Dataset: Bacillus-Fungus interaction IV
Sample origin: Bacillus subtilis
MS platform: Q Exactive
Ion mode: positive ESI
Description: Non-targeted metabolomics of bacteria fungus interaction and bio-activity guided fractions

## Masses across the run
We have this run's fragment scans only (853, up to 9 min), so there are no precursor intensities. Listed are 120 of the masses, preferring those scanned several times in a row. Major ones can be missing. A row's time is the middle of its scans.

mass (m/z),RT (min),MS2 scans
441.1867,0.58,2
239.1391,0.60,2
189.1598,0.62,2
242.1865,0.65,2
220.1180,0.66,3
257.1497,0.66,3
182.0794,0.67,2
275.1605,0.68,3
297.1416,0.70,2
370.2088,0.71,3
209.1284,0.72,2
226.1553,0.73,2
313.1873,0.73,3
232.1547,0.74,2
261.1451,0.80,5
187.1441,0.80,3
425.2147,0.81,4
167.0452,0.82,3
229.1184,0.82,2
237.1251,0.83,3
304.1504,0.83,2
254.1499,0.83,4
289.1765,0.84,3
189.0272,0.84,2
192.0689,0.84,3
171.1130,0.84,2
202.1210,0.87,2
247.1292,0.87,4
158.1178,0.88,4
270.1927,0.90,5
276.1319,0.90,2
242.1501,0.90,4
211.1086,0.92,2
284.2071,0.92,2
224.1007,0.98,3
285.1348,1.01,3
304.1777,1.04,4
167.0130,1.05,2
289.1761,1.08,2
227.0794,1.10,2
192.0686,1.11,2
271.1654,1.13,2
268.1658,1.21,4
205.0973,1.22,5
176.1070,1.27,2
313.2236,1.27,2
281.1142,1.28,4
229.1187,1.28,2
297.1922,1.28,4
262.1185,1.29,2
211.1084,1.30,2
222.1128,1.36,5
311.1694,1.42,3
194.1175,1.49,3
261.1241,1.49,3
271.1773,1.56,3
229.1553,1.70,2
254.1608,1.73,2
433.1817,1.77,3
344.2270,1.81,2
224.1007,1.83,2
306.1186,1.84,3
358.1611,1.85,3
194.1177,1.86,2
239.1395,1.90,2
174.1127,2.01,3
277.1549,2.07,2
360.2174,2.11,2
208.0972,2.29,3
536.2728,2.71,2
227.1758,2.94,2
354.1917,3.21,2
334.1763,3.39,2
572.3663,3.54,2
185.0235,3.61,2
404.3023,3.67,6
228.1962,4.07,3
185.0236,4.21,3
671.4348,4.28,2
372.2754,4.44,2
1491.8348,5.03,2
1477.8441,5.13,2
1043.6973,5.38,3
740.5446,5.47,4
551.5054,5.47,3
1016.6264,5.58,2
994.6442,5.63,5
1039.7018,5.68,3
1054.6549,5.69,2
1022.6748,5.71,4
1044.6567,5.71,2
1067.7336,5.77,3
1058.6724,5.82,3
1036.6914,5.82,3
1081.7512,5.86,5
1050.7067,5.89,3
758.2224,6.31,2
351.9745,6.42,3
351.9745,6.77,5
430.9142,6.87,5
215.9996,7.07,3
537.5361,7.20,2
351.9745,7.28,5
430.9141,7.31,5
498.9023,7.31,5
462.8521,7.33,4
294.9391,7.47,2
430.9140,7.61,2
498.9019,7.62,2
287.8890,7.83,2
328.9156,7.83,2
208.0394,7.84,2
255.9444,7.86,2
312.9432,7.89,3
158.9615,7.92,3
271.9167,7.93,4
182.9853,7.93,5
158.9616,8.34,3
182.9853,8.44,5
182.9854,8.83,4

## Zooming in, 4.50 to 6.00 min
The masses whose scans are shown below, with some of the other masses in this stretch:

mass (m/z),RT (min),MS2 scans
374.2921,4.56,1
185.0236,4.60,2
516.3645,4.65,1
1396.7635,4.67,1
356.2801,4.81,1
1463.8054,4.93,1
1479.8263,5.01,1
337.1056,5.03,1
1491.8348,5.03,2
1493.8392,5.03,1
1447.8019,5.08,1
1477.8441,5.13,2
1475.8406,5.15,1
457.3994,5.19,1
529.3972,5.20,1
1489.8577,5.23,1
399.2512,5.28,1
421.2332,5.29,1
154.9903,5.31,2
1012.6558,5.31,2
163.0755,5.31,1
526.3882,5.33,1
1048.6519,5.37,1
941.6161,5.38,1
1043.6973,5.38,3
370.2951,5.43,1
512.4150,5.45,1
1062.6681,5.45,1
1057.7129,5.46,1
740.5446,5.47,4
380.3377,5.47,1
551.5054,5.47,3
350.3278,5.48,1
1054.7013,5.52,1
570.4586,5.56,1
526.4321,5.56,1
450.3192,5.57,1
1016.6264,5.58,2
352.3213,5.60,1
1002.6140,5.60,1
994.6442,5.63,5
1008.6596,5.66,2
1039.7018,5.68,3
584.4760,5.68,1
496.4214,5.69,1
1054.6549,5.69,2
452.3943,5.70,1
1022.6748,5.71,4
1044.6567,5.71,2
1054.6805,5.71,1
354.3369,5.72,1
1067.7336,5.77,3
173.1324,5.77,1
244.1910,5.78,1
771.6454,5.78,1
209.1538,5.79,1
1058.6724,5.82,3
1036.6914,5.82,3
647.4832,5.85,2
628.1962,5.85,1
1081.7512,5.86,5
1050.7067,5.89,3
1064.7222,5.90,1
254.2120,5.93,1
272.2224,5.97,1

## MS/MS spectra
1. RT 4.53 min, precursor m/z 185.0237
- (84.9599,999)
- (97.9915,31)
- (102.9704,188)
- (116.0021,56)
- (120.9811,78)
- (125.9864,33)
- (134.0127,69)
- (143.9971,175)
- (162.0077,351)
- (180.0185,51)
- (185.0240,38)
Reads as calcium adduct ion (CaC5H9N2O3+).

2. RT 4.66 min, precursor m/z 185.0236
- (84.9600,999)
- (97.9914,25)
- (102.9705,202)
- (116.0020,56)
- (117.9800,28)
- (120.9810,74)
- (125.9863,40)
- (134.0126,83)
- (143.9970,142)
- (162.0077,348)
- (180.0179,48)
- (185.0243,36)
Reads as calcium adduct ion (CaC5H9N2O3+).

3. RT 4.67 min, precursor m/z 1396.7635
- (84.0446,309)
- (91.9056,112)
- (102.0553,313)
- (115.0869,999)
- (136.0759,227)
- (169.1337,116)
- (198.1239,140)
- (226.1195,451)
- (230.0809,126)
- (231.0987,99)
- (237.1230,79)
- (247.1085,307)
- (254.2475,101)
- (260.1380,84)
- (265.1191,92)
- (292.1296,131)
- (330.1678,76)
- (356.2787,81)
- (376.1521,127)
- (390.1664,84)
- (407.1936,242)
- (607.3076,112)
Fragments with one fitting formula: 169.1337 C9H17N2O+, 136.0759 C8H10NO+, 115.0869 C5H11N2O+, 102.0553 C4H8NO2+, 84.0446 C4H6NO+. Often a marker: 136.0759 (tyrosine immonium), 84.0446 (glutamate or glutamine fragment); isomers are possible.

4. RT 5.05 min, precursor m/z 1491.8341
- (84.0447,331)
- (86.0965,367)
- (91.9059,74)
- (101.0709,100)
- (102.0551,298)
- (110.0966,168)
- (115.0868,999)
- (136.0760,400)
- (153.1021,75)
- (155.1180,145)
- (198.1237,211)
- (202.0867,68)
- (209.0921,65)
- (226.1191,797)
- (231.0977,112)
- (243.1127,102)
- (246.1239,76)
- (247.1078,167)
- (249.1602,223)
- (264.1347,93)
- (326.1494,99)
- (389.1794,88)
C74H115N12O20+; most likely C74H114N12O20 as [M+H]+. No structure assigned. Class: Peptidomimetics.
Annotated peaks: 326.1494 C18H20N3O3+; 264.1347 C13H18N3O3+; 249.1602 C14H21N2O2+; 247.1078 C13H15N2O3+; 246.1239 C13H16N3O2+; 243.1127 C14H15N2O2+; 231.0977 C9H15N2O5+; 226.1191 C10H16N3O3+; 209.0921 C10H13N2O3+; 202.0867 C12H12NO2+; 198.1237 C9H16N3O2+; 155.1180 C8H15N2O+; 153.1021 C8H13N2O+; 136.0760 C8H10NO+; 115.0868 C5H11N2O+; 110.0966 C7H12N+; 102.0551 C4H8NO2+; 101.0709 C4H9N2O+; 86.0965 C5H12N+; 84.0447 C4H6NO+

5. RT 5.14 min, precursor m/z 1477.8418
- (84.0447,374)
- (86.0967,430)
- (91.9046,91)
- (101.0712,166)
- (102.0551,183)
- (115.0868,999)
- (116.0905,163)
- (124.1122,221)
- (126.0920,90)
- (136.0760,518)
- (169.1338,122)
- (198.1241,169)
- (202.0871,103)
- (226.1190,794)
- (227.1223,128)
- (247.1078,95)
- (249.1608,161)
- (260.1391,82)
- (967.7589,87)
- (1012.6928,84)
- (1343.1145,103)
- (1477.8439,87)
Tentatively CCC(C)CCCCCCCCCCCCC(=O)NC(CCC(=O)O)C(=O)NC(CCCN)C(=O)NC1Cc2ccc(cc2)OC(=O)C(C(C)CC)NC(=O)C(Cc2ccc(O)cc2)NC(=O)C(CCC(N)=O)NC(=O)C2CCCN2C(=O)C(C)(C)NC(=O)C(CCC(=O)O)NC(=O)C(C(C)O)NC1=O or a related isomer (C74H114N12O19, [M+H]+). Class: Peptidomimetics. What was isolated is the M+2 isotope of that ion.

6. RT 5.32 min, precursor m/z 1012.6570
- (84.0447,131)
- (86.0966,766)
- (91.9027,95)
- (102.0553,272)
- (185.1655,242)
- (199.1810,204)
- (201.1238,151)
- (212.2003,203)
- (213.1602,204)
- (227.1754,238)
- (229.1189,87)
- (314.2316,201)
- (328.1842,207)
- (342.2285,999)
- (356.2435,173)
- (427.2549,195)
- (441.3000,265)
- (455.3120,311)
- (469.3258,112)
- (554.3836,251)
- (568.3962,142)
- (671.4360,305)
Fragments with one fitting formula: 102.0553 C4H8NO2+, 86.0966 C5H12N+, 84.0447 C4H6NO+. Often a marker: 86.0966 (leucine or isoleucine immonium); isomers are possible.

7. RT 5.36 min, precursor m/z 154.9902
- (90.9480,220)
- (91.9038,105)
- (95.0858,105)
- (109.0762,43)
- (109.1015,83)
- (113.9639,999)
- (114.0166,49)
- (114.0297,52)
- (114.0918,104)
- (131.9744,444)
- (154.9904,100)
Reads as iron adduct ion (FeC4H7N2O+).

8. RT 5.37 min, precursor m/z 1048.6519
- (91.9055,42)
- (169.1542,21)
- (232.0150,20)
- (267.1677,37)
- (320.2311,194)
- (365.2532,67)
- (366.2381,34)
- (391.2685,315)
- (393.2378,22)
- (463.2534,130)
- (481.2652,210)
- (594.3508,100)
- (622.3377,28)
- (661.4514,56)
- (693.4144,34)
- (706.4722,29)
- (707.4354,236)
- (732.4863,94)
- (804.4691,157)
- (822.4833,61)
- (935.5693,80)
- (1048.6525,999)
Tentatively CC(C)CCCCCCCC(O)CC(=O)NC(CCC(=O)O)C(=O)NC(CC(C)C)C(=O)NC(CC(C)C)C(=O)NC(C(=O)NC(CC(=O)O)C(=O)NC(CC(C)C)C(=O)NC(CC(C)C)C(=O)O)C(C)C or a related isomer (C51H91N7O14, [M+Na]+).

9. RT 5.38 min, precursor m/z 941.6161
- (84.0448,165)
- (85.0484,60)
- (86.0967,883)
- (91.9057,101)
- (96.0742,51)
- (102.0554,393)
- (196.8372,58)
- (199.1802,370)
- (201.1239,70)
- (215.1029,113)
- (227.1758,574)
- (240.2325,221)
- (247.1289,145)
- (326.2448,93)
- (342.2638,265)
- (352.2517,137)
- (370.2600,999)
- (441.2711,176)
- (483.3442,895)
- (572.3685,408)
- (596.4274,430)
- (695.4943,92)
C47H85N6O13+; most likely C47H84N6O13 as [M+H]+. No structure assigned.
Annotated peaks: 596.4274 C32H58N3O7+; 352.2517 C23H32N2O+•; 342.2638 C19H36NO4+; 326.2448 C17H32N3O3+; 247.1289 C10H19N2O5+; 240.2325 C15H30NO+; 227.1758 C12H23N2O2+; 215.1029 C9H15N2O4+; 201.1239 C9H17N2O3+; 199.1802 C11H23N2O+; 102.0554 C4H8NO2+; 86.0967 C5H12N+; 84.0448 C4H6NO+

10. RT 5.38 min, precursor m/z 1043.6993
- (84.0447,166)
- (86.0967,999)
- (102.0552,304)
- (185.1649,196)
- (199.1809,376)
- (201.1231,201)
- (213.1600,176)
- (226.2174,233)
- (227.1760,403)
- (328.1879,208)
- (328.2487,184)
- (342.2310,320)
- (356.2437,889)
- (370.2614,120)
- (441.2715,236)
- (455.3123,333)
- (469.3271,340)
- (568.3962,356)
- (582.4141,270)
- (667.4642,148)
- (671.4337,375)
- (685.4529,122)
Appears at about the same time as scan 8, and together they fit one molecule, C51H91N7O14, as [M+Na]+ there and [M+NH4]+ here. The ion is then C51H95N8O14+.
Chance of each structure for C51H91N7O14 [M+NH4]+: 34% CC(C)CCCCCCCC(O)CC(=O)NC(CCC(=O)O)C(=O)NC(CC(C)C)C(=O)NC(CC(C)C)C(=O)NC(C(=O)NC(CC(=O)O)C(=O)NC(CC(C)C)C(=O)NC(CC(C)C)C(=O)O)C(C)C; 66% none of these
Annotated peaks: 370.2614 C21H32N5O+; 342.2310 C21H30N2O2+•; 227.1760 C12H23N2O2+; 226.2174 C14H28NO+; 213.1600 C11H21N2O2+; 201.1231 C9H17N2O3+; 199.1809 C11H23N2O+; 185.1649 C10H21N2O+; 102.0552 C4H8NO2+; 86.0967 C5H12N+; 84.0447 C4H6NO+

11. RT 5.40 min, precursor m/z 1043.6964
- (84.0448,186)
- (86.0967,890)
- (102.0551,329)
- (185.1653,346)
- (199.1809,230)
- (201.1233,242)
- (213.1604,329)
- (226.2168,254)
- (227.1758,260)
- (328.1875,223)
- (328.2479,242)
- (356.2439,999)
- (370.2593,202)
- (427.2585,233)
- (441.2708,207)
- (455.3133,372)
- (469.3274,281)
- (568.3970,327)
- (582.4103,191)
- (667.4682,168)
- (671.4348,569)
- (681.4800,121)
Comes out with scan 8, and together they fit one molecule, C51H91N7O14, as [M+Na]+ there and [M+NH4]+ here. The ion is then C51H95N8O14+.
Chance of each structure for C51H91N7O14 [M+NH4]+: 34% CC(C)CCCCCCCC(O)CC(=O)NC(CCC(=O)O)C(=O)NC(CC(C)C)C(=O)NC(CC(C)C)C(=O)NC(C(=O)NC(CC(=O)O)C(=O)NC(CC(C)C)C(=O)NC(CC(C)C)C(=O)O)C(C)C; 66% none of these
Annotated peaks: 667.4682 C37H65NO9+•; 328.2479 C18H34NO4+; 227.1758 C12H23N2O2+; 226.2168 C14H28NO+; 213.1604 C11H21N2O2+; 201.1233 C9H17N2O3+; 199.1809 C11H23N2O+; 185.1653 C10H21N2O+; 102.0551 C4H8NO2+; 86.0967 C5H12N+; 84.0448 C4H6NO+

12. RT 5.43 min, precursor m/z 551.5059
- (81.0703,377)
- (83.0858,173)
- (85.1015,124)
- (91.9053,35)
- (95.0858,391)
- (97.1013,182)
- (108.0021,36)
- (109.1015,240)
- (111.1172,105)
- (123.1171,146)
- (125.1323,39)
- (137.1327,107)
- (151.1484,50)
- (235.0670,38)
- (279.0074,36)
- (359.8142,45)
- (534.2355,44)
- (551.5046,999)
Ion formula probably C35H67O4+.
Annotated peaks: 551.5046 C35H67O4+ (precursor); 151.1484 C11H19+; 137.1327 C10H17+; 125.1323 C9H17+; 123.1171 C9H15+; 111.1172 C8H15+; 109.1015 C8H13+; 97.1013 C7H13+; 95.0858 C7H11+; 85.1015 C6H13+; 83.0858 C6H11+; 81.0703 C6H9+

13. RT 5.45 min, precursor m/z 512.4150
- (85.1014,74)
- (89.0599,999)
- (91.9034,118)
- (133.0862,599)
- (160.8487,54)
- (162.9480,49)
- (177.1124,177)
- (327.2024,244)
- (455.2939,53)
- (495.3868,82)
C26H58NO8+; most likely C26H54O8 as [M+NH4]+. No structure assigned. Class: Organooxygen compounds.
Annotated peaks: 327.2024 C14H31O8+; 177.1124 C8H17O4+; 133.0862 C6H13O3+; 89.0599 C4H9O2+; 85.1014 C6H13+

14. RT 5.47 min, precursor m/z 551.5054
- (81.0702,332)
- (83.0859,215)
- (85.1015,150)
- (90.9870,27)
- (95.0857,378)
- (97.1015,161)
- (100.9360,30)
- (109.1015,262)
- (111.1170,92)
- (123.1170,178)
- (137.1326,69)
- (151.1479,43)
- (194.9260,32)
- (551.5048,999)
Ion formula probably C35H67O4+. Class: Glycerolipids.
Annotated peaks: 551.5048 C35H67O4+ (precursor); 151.1479 C11H19+; 137.1326 C10H17+; 123.1170 C9H15+; 111.1170 C8H15+; 109.1015 C8H13+; 97.1015 C7H13+; 95.0857 C7H11+; 85.1015 C6H13+; 83.0859 C6H11+; 81.0702 C6H9+

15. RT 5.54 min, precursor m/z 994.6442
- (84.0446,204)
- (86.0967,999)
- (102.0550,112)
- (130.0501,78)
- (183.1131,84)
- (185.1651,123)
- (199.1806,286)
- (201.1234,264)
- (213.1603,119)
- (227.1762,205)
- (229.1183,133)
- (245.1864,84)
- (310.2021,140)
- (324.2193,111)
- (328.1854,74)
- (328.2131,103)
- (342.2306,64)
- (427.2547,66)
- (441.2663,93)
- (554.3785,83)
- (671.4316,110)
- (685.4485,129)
Tentatively CC(C)CCCCCCCC1CC(=O)NC(CCC(=O)O)C(=O)NC(CC(C)C)C(=O)NC(CC(C)C)C(=O)NC(C(C)C)C(=O)NC(CC(=O)O)C(=O)NC(CC(C)C)C(=O)NC(C(C)C)C(=O)O1 or a related isomer (C50H87N7O13, [M+H]+). Class: Peptidomimetics.
Chance of each structure for C50H87N7O13 [M+H]+: 21% CC(C)CCCCCCCC1CC(=O)NC(CCC(=O)O)C(=O)NC(CC(C)C)C(=O)NC(CC(C)C)C(=O)NC(C(C)C)C(=O)NC(CC(=O)O)C(=O)NC(CC(C)C)C(=O)NC(C(C)C)C(=O)O1; 4% CCC(C)CCCCCCC1CC(=O)NC(CCC(=O)O)C(=O)NC(CC(C)C)C(=O)NC(CC(C)C)C(=O)NC(C(C)C)C(=O)NC(CC(=O)O)C(=O)NC(CC(C)C)C(=O)NC(C(C)C)C(=O)O1; 3% CC(C)CCCCCCCC1CC(=O)NC(CCC(=O)O)C(=O)NC(C(C)C)C(=O)NC(CC(C)C)C(=O)NC(C(C)C)C(=O)NC(CC(=O)O)C(=O)NC(CC(C)C)C(=O)NC(CC(C)C)C(=O)O1 (in silico); 72% none of these
Annotated peaks: 671.4316 C31H63N2O13+; 324.2193 C19H26N5+; 245.1864 C12H25N2O3+; 229.1183 C10H17N2O4+; 227.1762 C12H23N2O2+; 213.1603 C11H21N2O2+; 201.1234 C9H17N2O3+; 199.1806 C11H23N2O+; 185.1651 C10H21N2O+; 183.1131 C9H15N2O2+; 130.0501 C5H8NO3+; 102.0550 C4H8NO2+; 86.0967 C5H12N+; 84.0446 C4H6NO+

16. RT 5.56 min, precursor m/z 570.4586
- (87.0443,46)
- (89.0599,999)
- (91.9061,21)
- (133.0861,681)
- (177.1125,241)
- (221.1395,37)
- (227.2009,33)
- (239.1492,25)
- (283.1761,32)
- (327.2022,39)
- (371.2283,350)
C29H64NO9+; most likely C29H60O9 as [M+NH4]+. No structure assigned. Class: Organooxygen compounds.
Chance of each structure for C29H60O9 [M+NH4]+: 26% CCCCCCCCCCCC(C)OCCOCCOCCOCCOCCOCCOCCOCCO; 14% CCCCCCCCCCCCCOCCOCCOCCOCCOCCOCCOCCOCCO; 4% CCCCCCCCCCC(CC)OCCOCCOCCOCCOCCOCCOCCOCCO (in silico); 3% CCCCCCC(CCCCCC)OCCOCCOCCOCCOCCOCCOCCOCCO (in silico); 53% none of these
Annotated peaks: 371.2283 C16H35O9+; 177.1125 C8H17O4+; 133.0861 C6H13O3+; 89.0599 C4H9O2+; 87.0443 C4H7O2+

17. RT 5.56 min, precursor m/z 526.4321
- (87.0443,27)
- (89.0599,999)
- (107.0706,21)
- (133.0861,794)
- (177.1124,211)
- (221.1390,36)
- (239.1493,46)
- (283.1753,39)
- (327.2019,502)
C27H60NO8+; most likely C27H56O8 as [M+NH4]+. No structure assigned.
Chance of each structure for C27H56O8 [M+NH4]+: 19% CCCCCCCCCCCCCOCCOCCOCCOCCOCCOCCOCCO; 10% CCCCCCCCCCCC(C)OCCOCCOCCOCCOCCOCCOCCO (in silico); 71% none of these
Annotated peaks: 327.2019 C14H31O8+; 239.1493 C10H23O6+

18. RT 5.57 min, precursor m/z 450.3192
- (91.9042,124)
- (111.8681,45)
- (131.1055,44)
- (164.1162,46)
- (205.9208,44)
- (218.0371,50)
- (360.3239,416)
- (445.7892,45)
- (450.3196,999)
Composition C24H45NNaO5+; not identified further. This ion alone may not settle the call.
Annotated peaks: 450.3196 C24H45NNaO5+ (precursor); 360.3239 C22H43NNaO+

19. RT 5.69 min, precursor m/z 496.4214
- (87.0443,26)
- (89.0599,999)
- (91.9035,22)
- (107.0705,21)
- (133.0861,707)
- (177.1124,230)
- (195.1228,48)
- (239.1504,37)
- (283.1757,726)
C26H58NO7+; most likely C26H54O7 as [M+NH4]+. No structure assigned. Class: Organooxygen compounds.
Annotated peaks: 283.1757 C12H27O7+; 195.1228 C8H19O5+

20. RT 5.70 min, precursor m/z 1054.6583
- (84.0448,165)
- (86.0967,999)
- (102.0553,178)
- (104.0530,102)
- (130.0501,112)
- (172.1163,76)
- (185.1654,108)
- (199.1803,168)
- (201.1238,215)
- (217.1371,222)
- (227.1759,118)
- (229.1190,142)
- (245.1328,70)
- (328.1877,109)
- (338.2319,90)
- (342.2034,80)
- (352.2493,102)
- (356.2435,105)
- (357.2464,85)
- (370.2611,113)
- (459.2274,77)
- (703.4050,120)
Fragments with one fitting formula: 130.0501 C5H8NO3+, 102.0553 C4H8NO2+, 86.0967 C5H12N+, 84.0448 C4H6NO+. Often a marker: 86.0967 (leucine or isoleucine immonium), 84.0448 (glutamate or glutamine fragment); isomers are possible.

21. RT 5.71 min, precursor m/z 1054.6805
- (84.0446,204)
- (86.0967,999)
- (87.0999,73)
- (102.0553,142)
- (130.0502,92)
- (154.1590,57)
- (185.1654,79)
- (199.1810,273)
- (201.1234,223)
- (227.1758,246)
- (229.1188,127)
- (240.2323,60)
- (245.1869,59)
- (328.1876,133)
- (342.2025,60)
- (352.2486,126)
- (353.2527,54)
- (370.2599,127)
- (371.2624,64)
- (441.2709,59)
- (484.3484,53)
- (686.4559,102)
Ion formula probably C54H93N7NaO12+. This ion alone may not settle the call.
Annotated peaks: 240.2323 C15H30NO+; 229.1188 C10H17N2O4+; 227.1758 C12H23N2O2+; 201.1234 C9H17N2O3+; 199.1810 C11H23N2O+; 185.1654 C10H21N2O+; 154.1590 C10H20N+; 130.0502 C5H8NO3+; 102.0553 C4H8NO2+; 86.0967 C5H12N+; 84.0446 C4H6NO+

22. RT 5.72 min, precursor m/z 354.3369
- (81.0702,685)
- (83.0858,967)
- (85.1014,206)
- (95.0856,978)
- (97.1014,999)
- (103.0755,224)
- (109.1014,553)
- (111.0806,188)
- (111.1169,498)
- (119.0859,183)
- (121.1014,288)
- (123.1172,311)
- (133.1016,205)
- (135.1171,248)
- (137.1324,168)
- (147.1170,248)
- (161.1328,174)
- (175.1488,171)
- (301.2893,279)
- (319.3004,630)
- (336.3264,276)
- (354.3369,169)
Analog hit: a known compound | NCCCCCCCCCCCCCCCC(=O)C1CCCCC1 | [M+H]+ | delta +15.9949 | +O. 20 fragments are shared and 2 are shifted. Ion C22H44NO2+, neutral C22H43NO2. Treat the relationship as a lead only.
Annotated peaks: 354.3369 C22H44NO2+ (precursor); 319.3004 C22H39O+; 135.1171 C10H15+; 123.1172 C9H15+; 121.1014 C9H13+; 111.1169 C8H15+; 111.0806 C7H11O+; 109.1014 C8H13+; 97.1014 C7H13+; 95.0856 C7H11+; 85.1014 C6H13+; 83.0858 C6H11+; 81.0702 C6H9+

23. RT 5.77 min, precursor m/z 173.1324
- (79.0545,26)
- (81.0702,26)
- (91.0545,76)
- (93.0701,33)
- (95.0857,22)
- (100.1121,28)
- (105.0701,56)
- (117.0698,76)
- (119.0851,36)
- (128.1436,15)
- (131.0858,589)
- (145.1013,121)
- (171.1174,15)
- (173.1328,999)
Composition C13H17+; not identified further.
Annotated peaks: 173.1328 C13H17+ (precursor); 145.1013 C11H13+; 131.0858 C10H11+; 119.0851 C9H11+; 117.0698 C9H9+; 105.0701 C8H9+; 93.0701 C7H9+; 91.0545 C7H7+; 81.0702 C6H9+; 79.0545 C6H7+

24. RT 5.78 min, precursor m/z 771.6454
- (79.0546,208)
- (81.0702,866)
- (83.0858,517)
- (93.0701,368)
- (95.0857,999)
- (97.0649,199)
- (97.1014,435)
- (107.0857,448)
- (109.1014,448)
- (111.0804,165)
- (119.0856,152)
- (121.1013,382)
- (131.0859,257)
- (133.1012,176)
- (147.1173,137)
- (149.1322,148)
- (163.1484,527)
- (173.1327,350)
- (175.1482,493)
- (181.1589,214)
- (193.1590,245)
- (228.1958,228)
Fragments with one fitting formula: 173.1327 C13H17+, 163.1484 C12H19+, 149.1322 C11H17+, 147.1173 C11H15+, 133.1012 C10H13+, 131.0859 C10H11+, 121.1013 C9H13+, 119.0856 C9H11+, 111.0804 C7H11O+, 109.1014 C8H13+, 107.0857 C8H11+, 97.1014 C7H13+, 97.0649 C6H9O+, 95.0857 C7H11+, 93.0701 C7H9+, 83.0858 C6H11+, 81.0702 C6H9+, 79.0546 C6H7+.

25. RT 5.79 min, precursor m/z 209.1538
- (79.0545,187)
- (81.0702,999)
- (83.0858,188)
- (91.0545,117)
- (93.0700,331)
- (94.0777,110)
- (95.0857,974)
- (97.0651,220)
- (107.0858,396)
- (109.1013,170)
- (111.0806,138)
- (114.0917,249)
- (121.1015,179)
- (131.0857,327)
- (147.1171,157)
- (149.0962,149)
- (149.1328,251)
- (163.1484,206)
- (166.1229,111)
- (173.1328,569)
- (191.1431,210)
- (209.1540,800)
Composition C13H21O2+; not identified further.
Annotated peaks: 209.1540 C13H21O2+ (precursor); 191.1431 C13H19O+; 173.1328 C13H17+; 163.1484 C12H19+; 149.1328 C11H17+; 149.0962 C10H13O+; 147.1171 C11H15+; 131.0857 C10H11+; 121.1015 C9H13+; 111.0806 C7H11O+; 109.1013 C8H13+; 107.0858 C8H11+; 97.0651 C6H9O+; 95.0857 C7H11+; 93.0700 C7H9+; 91.0545 C7H7+; 83.0858 C6H11+; 81.0702 C6H9+; 79.0545 C6H7+

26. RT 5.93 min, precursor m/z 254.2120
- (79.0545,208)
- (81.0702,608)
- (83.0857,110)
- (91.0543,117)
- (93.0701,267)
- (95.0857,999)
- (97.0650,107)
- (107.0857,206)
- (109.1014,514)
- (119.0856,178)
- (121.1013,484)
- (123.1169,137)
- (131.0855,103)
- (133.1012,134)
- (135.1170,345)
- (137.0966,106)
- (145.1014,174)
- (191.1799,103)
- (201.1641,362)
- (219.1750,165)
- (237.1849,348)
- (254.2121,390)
Composition C15H28NO2+; not identified further.
Annotated peaks: 254.2121 C15H28NO2+ (precursor); 237.1849 C15H25O2+; 219.1750 C15H23O+; 201.1641 C15H21+; 191.1799 C14H23+; 137.0966 C9H13O+; 135.1170 C10H15+; 133.1012 C10H13+; 131.0855 C10H11+; 123.1169 C9H15+; 121.1013 C9H13+; 119.0856 C9H11+; 109.1014 C8H13+; 107.0857 C8H11+; 97.0650 C6H9O+; 95.0857 C7H11+; 93.0701 C7H9+; 91.0543 C7H7+; 83.0857 C6H11+; 81.0702 C6H9+; 79.0545 C6H7+

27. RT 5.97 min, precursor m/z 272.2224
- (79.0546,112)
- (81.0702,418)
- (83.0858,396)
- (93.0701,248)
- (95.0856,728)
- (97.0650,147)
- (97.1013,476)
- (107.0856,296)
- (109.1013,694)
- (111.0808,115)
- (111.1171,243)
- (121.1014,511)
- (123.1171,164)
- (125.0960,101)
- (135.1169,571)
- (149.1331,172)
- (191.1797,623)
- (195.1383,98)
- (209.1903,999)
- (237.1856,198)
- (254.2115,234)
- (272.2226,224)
Composition C15H30NO3+; not identified further.
Annotated peaks: 272.2226 C15H30NO3+ (precursor); 254.2115 C15H28NO2+; 237.1856 C15H25O2+; 209.1903 C14H25O+; 195.1383 C12H19O2+; 191.1797 C14H23+; 149.1331 C11H17+; 135.1169 C10H15+; 125.0960 C8H13O+; 123.1171 C9H15+; 121.1014 C9H13+; 111.1171 C8H15+; 111.0808 C7H11O+; 109.1013 C8H13+; 107.0856 C8H11+; 97.1013 C7H13+; 97.0650 C6H9O+; 95.0856 C7H11+; 93.0701 C7H9+; 83.0858 C6H11+; 81.0702 C6H9+; 79.0546 C6H7+

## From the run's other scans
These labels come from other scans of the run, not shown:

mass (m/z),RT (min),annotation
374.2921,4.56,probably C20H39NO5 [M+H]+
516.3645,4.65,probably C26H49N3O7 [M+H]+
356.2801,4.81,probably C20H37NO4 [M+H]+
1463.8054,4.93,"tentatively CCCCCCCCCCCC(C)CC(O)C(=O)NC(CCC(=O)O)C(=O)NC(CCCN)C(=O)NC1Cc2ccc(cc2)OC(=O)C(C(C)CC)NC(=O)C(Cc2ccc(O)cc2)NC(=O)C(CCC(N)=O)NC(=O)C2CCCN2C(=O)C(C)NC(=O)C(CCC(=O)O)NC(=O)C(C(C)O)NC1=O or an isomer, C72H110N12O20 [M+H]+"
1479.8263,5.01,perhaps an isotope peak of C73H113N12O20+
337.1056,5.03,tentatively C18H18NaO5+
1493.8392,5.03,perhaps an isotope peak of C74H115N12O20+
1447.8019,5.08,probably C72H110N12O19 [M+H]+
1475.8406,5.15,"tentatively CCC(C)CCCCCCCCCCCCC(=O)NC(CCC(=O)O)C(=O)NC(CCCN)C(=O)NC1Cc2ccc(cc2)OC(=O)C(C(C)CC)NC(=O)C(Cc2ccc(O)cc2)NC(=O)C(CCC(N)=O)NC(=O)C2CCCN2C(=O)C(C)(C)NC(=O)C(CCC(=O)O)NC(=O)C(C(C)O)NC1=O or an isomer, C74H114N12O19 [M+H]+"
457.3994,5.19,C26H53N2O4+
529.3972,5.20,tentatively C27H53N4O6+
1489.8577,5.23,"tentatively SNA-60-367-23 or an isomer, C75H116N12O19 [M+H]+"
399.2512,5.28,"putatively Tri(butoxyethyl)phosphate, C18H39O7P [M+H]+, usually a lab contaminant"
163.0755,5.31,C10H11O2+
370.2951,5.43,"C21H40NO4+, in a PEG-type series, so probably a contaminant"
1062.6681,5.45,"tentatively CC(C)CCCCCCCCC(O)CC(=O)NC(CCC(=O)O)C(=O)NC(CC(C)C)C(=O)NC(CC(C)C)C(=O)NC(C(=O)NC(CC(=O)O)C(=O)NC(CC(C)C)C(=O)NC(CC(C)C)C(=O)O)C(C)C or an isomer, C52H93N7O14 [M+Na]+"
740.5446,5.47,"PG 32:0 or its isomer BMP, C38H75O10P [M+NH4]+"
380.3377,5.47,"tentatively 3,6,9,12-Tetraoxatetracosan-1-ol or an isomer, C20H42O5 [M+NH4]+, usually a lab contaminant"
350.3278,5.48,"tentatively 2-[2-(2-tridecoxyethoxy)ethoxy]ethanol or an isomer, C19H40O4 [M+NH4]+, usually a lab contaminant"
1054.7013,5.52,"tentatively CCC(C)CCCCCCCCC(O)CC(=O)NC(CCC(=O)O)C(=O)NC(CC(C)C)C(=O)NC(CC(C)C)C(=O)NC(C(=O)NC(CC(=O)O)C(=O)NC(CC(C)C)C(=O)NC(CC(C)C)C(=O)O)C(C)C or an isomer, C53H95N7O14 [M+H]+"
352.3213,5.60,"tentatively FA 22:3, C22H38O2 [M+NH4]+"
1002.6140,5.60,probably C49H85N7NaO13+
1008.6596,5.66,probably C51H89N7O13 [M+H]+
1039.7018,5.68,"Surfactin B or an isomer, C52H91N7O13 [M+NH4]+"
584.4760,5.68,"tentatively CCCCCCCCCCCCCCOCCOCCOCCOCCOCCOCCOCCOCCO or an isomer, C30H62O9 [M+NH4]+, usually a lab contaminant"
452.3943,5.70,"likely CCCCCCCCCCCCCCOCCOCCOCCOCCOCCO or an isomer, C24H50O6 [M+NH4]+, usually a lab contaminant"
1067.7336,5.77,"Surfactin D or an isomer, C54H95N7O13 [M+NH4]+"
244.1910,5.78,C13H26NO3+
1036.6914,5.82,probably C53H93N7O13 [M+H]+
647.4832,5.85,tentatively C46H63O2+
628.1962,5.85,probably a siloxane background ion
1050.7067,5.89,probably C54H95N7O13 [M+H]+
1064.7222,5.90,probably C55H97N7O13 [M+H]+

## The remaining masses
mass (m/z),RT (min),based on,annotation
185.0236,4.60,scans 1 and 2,probably a calcium adduct ion
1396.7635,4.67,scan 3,unlabelled
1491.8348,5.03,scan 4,probably C74H114N12O20 [M+H]+
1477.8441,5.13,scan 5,perhaps an isotope peak of C74H115N12O19+
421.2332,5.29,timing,"probably [M+Na]+ of the molecule that gives 399.2512 (putatively Tri(butoxyethyl)phosphate), usually a lab contaminant"
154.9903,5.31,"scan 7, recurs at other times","probably an iron adduct ion (perhaps background, or a peak's tail)"
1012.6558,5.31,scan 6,unlabelled
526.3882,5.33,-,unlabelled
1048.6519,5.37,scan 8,"tentatively CC(C)CCCCCCCC(O)CC(=O)NC(CCC(=O)O)C(=O)NC(CC(C)C)C(=O)NC(CC(C)C)C(=O)NC(C(=O)NC(CC(=O)O)C(=O)NC(CC(C)C)C(=O)NC(CC(C)C)C(=O)O)C(C)C or an isomer, C51H91N7O14 [M+Na]+"
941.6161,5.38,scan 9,probably C47H84N6O13 [M+H]+
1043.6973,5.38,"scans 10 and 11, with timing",probably [M+NH4]+ of the molecule that gives 1048.6519 (C51H91N7O14)
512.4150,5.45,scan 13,probably C26H54O8 [M+NH4]+
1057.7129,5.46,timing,probably [M+NH4]+ of the molecule that gives 1062.6681 (C52H93N7O14)
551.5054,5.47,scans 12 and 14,tentatively C35H67O4+
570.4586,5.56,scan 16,"probably C29H60O9 [M+NH4]+, in a PEG-type series, so probably a contaminant"
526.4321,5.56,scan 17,"probably C27H56O8 [M+NH4]+, in a PEG-type series, so probably a contaminant"
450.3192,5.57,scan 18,probably C24H45NNaO5+
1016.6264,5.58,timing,probably [M+Na]+ of the molecule that gives 994.6442 (C50H87N7O13)
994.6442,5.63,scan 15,"tentatively CC(C)CCCCCCCC1CC(=O)NC(CCC(=O)O)C(=O)NC(CC(C)C)C(=O)NC(CC(C)C)C(=O)NC(C(C)C)C(=O)NC(CC(=O)O)C(=O)NC(CC(C)C)C(=O)NC(C(C)C)C(=O)O1 or an isomer, C50H87N7O13 [M+H]+"
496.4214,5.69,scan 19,probably C26H54O7 [M+NH4]+
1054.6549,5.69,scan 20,unlabelled
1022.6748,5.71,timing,probably [M+H]+ of the molecule that gives 1039.7018 (Surfactin B or an isomer)
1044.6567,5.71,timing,probably [M+Na]+ of the molecule that gives 1039.7018 (Surfactin B or an isomer)
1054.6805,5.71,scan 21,tentatively C54H93N7NaO12+
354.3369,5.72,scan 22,probably C22H43NO2 [M+H]+
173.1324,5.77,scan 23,C13H17+
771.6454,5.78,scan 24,unlabelled
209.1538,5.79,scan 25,C13H21O2+
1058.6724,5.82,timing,probably [M+Na]+ of the molecule that gives 1036.6914 (C53H93N7O13)
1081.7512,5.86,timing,probably [M+NH4]+ of the molecule that gives 1064.7222 (C55H97N7O13)
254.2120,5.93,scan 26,C15H28NO2+
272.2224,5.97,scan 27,C15H30NO3+

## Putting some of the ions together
- At 5.28 min, 2 masses probably come from one molecule, putatively Tri(butoxyethyl)phosphate (C18H39O7P), usually a lab contaminant: 399.2512 [M+H]+ and 421.2332 [M+Na]+.
- At 5.37 min, 2 masses probably come from one molecule, tentatively CC(C)CCCCCCCC(O)CC(=O)NC(CCC(=O)O)C(=O)NC(CC(C)C)C(=O)NC(CC(C)C)C(=O)NC(C(=O)NC(CC(=O)O)C(=O)NC(CC(C)C)C(=O)NC(CC(C)C)C(=O)O)C(C)C or an isomer (C51H91N7O14): 1048.6519 [M+Na]+ and 1043.6973 [M+NH4]+.
- At 5.45 min, 2 masses probably come from one molecule, tentatively CC(C)CCCCCCCCC(O)CC(=O)NC(CCC(=O)O)C(=O)NC(CC(C)C)C(=O)NC(CC(C)C)C(=O)NC(C(=O)NC(CC(=O)O)C(=O)NC(CC(C)C)C(=O)NC(CC(C)C)C(=O)O)C(C)C or an isomer (C52H93N7O14): 1062.6681 [M+Na]+ and 1057.7129 [M+NH4]+.
- At 5.63 min, 2 masses probably come from one molecule, tentatively CC(C)CCCCCCCC1CC(=O)NC(CCC(=O)O)C(=O)NC(CC(C)C)C(=O)NC(CC(C)C)C(=O)NC(C(C)C)C(=O)NC(CC(=O)O)C(=O)NC(CC(C)C)C(=O)NC(C(C)C)C(=O)O1 or an isomer (C50H87N7O13): 994.6442 [M+H]+ and 1016.6264 [M+Na]+.
- At 5.68 min, 3 masses probably come from one molecule, Surfactin B or an isomer (C52H91N7O13): 1039.7018 [M+NH4]+, 1022.6748 [M+H]+ and 1044.6567 [M+Na]+.
- At 5.82 min, 2 masses probably come from one molecule, C53H93N7O13: 1036.6914 [M+H]+ and 1058.6724 [M+Na]+.
- At 5.90 min, 2 masses probably come from one molecule, C55H97N7O13: 1064.7222 [M+H]+ and 1081.7512 [M+NH4]+.